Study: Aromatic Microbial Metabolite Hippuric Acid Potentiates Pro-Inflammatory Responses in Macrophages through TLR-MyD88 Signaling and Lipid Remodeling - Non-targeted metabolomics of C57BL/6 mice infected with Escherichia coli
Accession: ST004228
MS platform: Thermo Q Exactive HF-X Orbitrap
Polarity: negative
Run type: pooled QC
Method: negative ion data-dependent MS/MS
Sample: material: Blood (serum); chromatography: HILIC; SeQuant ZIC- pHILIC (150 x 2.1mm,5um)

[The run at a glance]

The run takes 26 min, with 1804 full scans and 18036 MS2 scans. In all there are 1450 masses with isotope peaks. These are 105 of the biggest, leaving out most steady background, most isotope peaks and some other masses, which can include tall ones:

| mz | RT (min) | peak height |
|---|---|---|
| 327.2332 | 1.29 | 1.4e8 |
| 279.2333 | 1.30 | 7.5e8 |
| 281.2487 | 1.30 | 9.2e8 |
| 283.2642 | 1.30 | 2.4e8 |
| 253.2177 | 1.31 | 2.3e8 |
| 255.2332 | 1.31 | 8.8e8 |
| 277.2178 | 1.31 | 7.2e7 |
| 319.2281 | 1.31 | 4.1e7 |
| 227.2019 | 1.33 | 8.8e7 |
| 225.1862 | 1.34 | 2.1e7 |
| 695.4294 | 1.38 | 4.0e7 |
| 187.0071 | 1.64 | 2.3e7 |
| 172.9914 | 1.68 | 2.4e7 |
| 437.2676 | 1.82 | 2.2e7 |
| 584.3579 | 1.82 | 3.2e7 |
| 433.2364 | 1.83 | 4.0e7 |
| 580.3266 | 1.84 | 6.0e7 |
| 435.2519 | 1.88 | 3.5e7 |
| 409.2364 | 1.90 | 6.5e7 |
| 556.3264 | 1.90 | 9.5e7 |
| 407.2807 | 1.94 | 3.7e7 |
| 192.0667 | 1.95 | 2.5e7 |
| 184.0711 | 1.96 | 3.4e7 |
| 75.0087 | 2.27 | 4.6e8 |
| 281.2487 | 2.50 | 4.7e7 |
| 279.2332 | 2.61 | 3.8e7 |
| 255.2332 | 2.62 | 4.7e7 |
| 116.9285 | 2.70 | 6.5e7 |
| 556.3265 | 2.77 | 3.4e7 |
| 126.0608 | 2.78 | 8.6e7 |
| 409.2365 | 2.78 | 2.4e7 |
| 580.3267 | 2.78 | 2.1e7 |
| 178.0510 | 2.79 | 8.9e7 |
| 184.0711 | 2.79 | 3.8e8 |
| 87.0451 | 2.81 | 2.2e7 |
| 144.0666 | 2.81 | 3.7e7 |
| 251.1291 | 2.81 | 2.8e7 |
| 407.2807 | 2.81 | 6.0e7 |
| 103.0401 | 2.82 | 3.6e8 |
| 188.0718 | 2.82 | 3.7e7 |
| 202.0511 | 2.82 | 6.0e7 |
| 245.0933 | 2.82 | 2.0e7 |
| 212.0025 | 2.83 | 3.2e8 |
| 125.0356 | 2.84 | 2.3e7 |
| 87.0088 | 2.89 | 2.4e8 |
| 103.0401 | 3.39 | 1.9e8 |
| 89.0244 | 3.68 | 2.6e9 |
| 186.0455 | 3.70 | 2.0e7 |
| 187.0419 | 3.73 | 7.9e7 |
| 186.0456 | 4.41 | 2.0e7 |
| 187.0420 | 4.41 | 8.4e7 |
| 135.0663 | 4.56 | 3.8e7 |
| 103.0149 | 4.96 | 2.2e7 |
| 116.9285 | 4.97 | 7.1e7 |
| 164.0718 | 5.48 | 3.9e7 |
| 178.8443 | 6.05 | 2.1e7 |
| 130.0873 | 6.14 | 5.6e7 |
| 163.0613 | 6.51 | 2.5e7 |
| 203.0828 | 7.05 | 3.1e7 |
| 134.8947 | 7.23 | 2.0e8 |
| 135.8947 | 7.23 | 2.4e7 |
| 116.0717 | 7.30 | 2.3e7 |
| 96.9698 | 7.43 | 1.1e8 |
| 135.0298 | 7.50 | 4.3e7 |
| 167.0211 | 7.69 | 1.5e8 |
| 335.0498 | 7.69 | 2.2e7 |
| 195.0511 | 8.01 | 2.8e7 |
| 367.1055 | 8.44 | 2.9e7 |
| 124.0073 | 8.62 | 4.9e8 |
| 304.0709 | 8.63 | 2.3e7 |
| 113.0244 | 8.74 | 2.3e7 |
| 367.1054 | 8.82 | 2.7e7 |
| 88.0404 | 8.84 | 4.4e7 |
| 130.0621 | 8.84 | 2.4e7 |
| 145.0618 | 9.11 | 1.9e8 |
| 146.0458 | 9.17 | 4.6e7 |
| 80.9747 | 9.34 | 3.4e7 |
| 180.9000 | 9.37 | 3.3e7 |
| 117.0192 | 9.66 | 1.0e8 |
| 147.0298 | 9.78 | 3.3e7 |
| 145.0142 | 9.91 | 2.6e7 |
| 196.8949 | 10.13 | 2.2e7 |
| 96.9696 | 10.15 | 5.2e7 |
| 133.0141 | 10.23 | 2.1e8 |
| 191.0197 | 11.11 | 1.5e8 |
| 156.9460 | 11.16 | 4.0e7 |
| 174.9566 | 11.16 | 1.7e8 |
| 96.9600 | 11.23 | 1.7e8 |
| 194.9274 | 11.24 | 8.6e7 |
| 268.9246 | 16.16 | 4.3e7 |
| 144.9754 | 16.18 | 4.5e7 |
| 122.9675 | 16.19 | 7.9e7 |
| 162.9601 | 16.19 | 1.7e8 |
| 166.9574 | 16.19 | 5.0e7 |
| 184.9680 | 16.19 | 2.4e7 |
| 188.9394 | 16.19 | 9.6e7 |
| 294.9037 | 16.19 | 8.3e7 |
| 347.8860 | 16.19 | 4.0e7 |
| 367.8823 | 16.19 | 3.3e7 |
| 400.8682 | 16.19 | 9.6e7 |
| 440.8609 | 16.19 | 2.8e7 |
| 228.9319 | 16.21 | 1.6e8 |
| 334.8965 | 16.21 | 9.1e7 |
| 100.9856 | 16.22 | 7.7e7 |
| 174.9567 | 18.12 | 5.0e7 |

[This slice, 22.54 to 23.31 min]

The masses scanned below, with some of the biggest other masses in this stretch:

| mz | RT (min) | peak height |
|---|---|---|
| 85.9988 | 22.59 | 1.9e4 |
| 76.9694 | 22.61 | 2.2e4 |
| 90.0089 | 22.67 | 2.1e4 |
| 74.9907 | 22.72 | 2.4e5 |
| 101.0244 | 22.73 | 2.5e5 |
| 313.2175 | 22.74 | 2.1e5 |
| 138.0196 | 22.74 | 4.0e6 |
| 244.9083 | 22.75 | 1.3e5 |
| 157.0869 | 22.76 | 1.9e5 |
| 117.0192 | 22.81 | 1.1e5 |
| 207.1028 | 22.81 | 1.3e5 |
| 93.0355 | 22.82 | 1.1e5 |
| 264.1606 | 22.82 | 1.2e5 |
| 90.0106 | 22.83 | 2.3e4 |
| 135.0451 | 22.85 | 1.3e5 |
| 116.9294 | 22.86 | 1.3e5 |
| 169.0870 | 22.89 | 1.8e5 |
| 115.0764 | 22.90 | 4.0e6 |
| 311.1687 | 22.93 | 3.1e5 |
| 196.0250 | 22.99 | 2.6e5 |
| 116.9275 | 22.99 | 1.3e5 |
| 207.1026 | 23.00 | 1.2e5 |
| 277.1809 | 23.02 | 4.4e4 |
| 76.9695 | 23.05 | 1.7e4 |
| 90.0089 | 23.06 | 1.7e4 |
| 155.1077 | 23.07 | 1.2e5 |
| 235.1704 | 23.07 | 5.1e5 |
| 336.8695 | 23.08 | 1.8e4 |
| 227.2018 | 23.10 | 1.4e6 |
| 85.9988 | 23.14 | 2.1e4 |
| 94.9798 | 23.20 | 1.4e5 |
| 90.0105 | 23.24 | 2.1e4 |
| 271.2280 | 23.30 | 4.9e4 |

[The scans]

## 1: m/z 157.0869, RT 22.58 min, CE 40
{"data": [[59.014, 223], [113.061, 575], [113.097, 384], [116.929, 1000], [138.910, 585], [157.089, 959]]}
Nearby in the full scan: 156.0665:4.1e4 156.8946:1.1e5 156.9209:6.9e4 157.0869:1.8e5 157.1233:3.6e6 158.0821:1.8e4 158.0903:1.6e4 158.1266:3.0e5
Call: Ion C8H13O3-, likely [M-H]- of C8H14O3; structure open. The spectrum may be mixed.

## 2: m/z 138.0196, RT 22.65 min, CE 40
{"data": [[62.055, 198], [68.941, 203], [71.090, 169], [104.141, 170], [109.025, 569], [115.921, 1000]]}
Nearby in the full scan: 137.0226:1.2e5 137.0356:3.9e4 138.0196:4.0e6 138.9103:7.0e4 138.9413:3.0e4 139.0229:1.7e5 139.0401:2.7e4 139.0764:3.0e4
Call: Ion formula C6H4NO3-; adduct and structure open. A better scan would help confirm this. Much of the strong signal is not assigned to this ion.

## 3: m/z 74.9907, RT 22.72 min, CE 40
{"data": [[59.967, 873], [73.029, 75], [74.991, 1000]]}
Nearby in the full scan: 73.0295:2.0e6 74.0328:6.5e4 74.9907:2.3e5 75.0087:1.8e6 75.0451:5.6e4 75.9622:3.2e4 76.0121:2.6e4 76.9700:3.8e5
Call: Ion C2H3OS-, likely [M-H]- of C2H4OS; structure open. The spectrum may be mixed.
Ranked candidates for C2H4OS [M-H]-: Thioacetic acid, CC(=O)S 49%; other 51%

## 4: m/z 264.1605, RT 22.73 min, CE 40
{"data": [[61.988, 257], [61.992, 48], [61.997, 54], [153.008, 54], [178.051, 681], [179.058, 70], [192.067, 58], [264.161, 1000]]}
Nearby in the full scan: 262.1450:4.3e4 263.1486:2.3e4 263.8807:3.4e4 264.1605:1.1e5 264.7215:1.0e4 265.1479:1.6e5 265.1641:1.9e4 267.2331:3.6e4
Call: Ion formula probably C15H22NO3-.
Assigned peaks: 178.051 C9H8NO3-; 179.058 C9H9NO3-•; 192.067 C10H10NO3-; 264.161 C15H22NO3- (precursor)

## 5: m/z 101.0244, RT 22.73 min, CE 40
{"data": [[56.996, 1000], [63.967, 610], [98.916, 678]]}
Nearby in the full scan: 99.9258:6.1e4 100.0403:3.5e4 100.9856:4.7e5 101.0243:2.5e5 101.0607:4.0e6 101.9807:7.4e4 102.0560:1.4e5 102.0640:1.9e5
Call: Ion formula probably C4H5O3-. The spectrum may be mixed.

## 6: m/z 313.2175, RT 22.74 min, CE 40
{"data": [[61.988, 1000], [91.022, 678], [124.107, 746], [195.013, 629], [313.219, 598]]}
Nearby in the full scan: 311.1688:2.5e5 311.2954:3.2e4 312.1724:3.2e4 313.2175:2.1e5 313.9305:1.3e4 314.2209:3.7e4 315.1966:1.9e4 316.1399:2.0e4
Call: Ion formula probably C21H29O2-. Much of the strong signal is not assigned to this ion.

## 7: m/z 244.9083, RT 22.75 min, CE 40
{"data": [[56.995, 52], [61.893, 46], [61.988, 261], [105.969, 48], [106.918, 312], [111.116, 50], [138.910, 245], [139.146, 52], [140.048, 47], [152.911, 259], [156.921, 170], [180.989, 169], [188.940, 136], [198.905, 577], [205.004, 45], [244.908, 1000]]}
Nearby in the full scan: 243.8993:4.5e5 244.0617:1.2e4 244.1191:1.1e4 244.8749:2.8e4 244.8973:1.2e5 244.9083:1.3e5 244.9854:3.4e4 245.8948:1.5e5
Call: Likely inorganic or metal-containing ion. The spectrum may be mixed.

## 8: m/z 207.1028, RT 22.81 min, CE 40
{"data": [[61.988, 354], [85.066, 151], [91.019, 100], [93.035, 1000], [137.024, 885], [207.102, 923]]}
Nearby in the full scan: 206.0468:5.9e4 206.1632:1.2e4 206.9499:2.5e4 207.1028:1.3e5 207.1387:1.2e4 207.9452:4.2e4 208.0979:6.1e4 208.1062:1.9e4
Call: Ion formula C12H15O3-; adduct and structure open. Likely class: Benzene and substituted derivatives.
Assigned peaks: 85.066 C5H9O-; 93.035 C6H5O-; 137.024 C7H5O3-; 207.102 C12H15O3- (precursor)

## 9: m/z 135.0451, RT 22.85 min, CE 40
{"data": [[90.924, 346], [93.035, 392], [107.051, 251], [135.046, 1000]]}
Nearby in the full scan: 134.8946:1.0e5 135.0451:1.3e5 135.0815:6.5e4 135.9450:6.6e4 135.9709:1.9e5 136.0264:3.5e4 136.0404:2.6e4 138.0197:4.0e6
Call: Ion C8H7O2-, likely [M-H]- of C8H8O2; structure open.
Assigned peaks: 93.035 C6H5O-; 107.051 C7H7O-; 135.046 C8H7O2- (precursor)
Ranked candidates for C8H8O2 [M-H]-: Phenylacetic acid, O=C(O)Cc1ccccc1 13%; 2-Hydroxyacetophenone, O=C(CO)c1ccccc1 3%; other 84%

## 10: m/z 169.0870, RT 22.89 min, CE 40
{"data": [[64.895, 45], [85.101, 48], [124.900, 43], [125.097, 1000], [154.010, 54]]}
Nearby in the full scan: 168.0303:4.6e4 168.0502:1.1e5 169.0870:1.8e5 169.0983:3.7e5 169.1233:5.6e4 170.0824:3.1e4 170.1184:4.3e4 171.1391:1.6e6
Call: Ion C9H13O3-, likely [M-H]- of C9H14O3; structure open.
Assigned peaks: 125.097 C8H13O-

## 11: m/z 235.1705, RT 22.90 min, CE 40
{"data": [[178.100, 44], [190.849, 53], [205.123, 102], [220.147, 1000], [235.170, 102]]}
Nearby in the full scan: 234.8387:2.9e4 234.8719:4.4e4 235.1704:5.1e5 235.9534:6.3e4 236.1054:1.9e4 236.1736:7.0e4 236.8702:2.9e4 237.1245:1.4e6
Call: Ion C15H23O2-, likely [M-H]- of C15H24O2; structure open. Likely class: Phenols.
Assigned peaks: 205.123 C13H17O2-; 220.147 C14H20O2-•; 235.170 C15H23O2- (precursor)
Ranked candidates for C15H24O2 [M-H]-: 2,6-di-tert-butyl-4-methoxyphenol, COc1cc(C(C)(C)C)c(O)c(C(C)(C)C)c1 31%; 2,5-Di-tert-butyl-4-methoxyphenol, COc1cc(C(C)(C)C)c(O)cc1C(C)(C)C 16%; other 53%

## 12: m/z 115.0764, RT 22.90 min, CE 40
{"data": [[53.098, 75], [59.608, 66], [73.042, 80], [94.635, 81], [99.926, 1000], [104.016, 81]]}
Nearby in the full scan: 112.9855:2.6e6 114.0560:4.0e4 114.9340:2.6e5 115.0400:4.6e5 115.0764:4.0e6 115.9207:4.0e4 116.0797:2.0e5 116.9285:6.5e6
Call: Ion formula probably C6H11O2-. Much of the strong signal is not assigned to this ion.

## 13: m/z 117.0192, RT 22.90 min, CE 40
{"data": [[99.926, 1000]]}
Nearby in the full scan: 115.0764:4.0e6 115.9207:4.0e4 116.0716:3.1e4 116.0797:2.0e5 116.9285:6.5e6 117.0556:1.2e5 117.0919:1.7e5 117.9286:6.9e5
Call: Ion formula probably C4H5O4-. The spectrum may be mixed.

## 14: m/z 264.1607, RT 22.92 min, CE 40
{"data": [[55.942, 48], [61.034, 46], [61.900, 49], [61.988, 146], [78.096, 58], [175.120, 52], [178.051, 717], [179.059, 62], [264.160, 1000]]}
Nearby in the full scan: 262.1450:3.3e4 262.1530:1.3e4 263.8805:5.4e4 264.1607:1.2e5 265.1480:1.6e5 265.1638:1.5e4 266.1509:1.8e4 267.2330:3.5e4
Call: Ion formula probably C15H22NO3-.
Assigned peaks: 178.051 C9H8NO3-; 264.160 C15H22NO3- (precursor)

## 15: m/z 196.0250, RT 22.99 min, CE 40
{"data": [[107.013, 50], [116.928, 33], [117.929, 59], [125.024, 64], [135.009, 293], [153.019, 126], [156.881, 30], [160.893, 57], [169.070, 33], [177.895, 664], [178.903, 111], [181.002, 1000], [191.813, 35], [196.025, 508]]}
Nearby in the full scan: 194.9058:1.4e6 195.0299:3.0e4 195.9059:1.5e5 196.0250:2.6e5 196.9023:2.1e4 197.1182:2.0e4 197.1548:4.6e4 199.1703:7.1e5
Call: Ion C8H6NO5-, likely [M-H]- of C8H7NO5; structure open. Likely class: Benzene and substituted derivatives.
Assigned peaks: 125.024 C6H5O3-; 153.019 C7H5O4-; 196.025 C8H6NO5- (precursor)
Ranked candidates for C8H7NO5 [M-H]-: 5-Nitrovanillin, COc1cc(C=O)cc([N+](=O)[O-])c1O 60%; (4-hydroxy-3-methoxyphenyl)-nitromethanone, COc1cc(C(=O)[N+](=O)[O-])ccc1O 3%; other 37%

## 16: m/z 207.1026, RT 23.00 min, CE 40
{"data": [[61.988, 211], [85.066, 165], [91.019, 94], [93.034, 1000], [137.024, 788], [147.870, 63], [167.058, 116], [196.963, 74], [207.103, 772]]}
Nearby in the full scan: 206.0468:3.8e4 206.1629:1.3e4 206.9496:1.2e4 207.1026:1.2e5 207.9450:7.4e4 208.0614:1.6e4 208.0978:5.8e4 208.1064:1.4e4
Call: Ion formula C12H15O3-; adduct and structure open. Likely class: Benzene and substituted derivatives.
Assigned peaks: 85.066 C5H9O-; 93.034 C6H5O-; 137.024 C7H5O3-; 207.103 C12H15O3- (precursor)

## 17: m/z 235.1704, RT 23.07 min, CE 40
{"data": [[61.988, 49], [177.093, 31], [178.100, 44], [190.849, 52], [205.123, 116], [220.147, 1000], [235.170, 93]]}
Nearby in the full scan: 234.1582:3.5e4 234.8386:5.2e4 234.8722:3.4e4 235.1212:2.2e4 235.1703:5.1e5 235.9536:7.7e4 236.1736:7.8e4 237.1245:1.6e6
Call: Ion C15H23O2-, likely [M-H]- of C15H24O2; structure open. Likely class: Phenols.
Assigned peaks: 205.123 C13H17O2-; 220.147 C14H20O2-•; 235.170 C15H23O2- (precursor)
Ranked candidates for C15H24O2 [M-H]-: 2,6-di-tert-butyl-4-methoxyphenol, COc1cc(C(C)(C)C)c(O)c(C(C)(C)C)c1 31%; 2,5-Di-tert-butyl-4-methoxyphenol, COc1cc(C(C)(C)C)c(O)cc1C(C)(C)C 16%; other 53%

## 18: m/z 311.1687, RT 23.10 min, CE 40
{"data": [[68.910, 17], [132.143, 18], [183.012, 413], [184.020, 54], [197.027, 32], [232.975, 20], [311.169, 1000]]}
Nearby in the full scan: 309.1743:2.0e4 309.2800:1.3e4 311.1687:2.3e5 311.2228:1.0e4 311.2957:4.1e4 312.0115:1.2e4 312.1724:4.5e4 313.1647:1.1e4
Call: Ion C17H27O3S-, likely [M-H]- of C17H28O3S; structure open. Likely class: Benzene and substituted derivatives.
Assigned peaks: 183.012 C8H7O3S-; 184.020 C8H8O3S-•; 197.027 C9H9O3S-; 311.169 C17H27O3S- (precursor)
Ranked candidates for C17H28O3S [M-H]-: 4-undecan-3-ylbenzenesulfonic acid, CCCCCCCCC(CC)c1ccc(S(=O)(=O)O)cc1 13%; 4-undecan-6-ylbenzenesulfonic acid, CCCCCC(CCCCC)c1ccc(S(=O)(=O)O)cc1 11%; C11-LAS, CCCCCCC(CCCC)c1ccc(S(=O)(=O)O)cc1 7%; 4-undecan-2-ylbenzenesulfonic acid, CCCCCCCCCC(C)c1ccc(S(=O)(=O)O)cc1 7%; other 62%

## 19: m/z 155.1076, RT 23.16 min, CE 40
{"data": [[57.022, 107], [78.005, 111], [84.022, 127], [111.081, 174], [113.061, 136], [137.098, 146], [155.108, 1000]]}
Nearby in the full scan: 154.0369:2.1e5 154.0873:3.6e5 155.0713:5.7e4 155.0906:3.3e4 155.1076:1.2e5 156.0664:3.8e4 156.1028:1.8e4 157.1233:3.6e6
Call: Ion C9H15O2-, likely [M-H]- of C9H16O2; structure open.
Assigned peaks: 111.081 C7H11O-; 113.061 C6H9O2-; 137.098 C9H13O-; 155.108 C9H15O2- (precursor)

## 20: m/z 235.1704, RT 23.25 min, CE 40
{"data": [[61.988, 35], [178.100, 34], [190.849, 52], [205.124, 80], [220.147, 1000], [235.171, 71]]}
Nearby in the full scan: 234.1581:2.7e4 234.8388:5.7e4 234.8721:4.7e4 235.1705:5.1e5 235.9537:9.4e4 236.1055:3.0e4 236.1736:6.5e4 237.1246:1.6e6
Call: Ion C15H23O2-, likely [M-H]- of C15H24O2; structure open. Likely class: Phenols.
Assigned peaks: 205.124 C13H17O2-; 220.147 C14H20O2-•; 235.171 C15H23O2- (precursor)
Ranked candidates for C15H24O2 [M-H]-: 2,6-di-tert-butyl-4-methoxyphenol, COc1cc(C(C)(C)C)c(O)c(C(C)(C)C)c1 31%; 2,5-Di-tert-butyl-4-methoxyphenol, COc1cc(C(C)(C)C)c(O)cc1C(C)(C)C 16%; other 53%

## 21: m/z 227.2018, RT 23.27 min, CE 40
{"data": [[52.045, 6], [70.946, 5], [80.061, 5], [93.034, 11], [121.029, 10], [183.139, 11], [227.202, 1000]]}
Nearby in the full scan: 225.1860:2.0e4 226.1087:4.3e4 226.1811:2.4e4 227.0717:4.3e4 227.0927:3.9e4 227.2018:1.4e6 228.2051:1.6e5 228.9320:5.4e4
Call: Ion C14H27O2-, likely [M-H]- of C14H28O2; structure open.

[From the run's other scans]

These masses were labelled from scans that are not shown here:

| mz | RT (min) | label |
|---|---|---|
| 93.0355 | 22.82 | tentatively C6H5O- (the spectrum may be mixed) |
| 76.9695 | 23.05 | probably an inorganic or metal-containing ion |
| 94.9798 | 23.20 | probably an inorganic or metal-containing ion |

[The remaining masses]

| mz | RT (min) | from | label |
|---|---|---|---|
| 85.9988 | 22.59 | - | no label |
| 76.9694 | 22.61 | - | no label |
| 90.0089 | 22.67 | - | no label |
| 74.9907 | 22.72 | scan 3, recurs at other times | probably C2H4OS [M-H]- (the spectrum may be mixed) (perhaps background, or a peak's tail) |
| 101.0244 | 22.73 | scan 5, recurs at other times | tentatively C4H5O3- (the spectrum may be mixed) (perhaps background, or a peak's tail) |
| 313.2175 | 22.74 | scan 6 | tentatively C21H29O2- (the spectrum may be mixed) |
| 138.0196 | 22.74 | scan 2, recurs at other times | probably C6H4NO3- (the spectrum may be mixed) (perhaps background, or a peak's tail) |
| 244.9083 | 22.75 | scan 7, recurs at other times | probably an inorganic or metal-containing ion (perhaps background, or a peak's tail) |
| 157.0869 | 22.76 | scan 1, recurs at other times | probably C8H14O3 [M-H]- (the spectrum may be mixed) (perhaps background, or a peak's tail) |
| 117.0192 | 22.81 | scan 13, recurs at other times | tentatively C4H5O4- (the spectrum may be mixed) (perhaps background, or a peak's tail) |
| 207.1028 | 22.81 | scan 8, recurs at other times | C12H15O3- (perhaps background, or a peak's tail) |
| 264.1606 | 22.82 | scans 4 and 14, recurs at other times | tentatively C15H22NO3- (perhaps background, or a peak's tail) |
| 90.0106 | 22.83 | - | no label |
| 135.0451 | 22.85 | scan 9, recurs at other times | probably C8H8O2 [M-H]- (perhaps background, or a peak's tail) |
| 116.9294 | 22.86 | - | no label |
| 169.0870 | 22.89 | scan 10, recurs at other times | probably C9H14O3 [M-H]- (perhaps background, or a peak's tail) |
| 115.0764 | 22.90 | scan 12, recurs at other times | tentatively C6H11O2- (the spectrum may be mixed) (perhaps background, or a peak's tail) |
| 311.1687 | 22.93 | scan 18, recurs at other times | probably C17H28O3S [M-H]- (perhaps background, or a peak's tail) |
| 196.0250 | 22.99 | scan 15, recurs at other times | probably C8H7NO5 [M-H]- (perhaps background, or a peak's tail) |
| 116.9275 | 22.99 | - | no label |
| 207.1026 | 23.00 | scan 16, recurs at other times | C12H15O3- (perhaps background, or a peak's tail) |
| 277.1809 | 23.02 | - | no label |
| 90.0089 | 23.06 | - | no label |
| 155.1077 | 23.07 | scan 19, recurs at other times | probably C9H16O2 [M-H]- (perhaps background, or a peak's tail) |
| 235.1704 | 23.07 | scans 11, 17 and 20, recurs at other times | probably C15H24O2 [M-H]- (perhaps background, or a peak's tail) |
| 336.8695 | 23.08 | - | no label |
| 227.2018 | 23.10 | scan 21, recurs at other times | probably C14H28O2 [M-H]- (perhaps background, or a peak's tail) |
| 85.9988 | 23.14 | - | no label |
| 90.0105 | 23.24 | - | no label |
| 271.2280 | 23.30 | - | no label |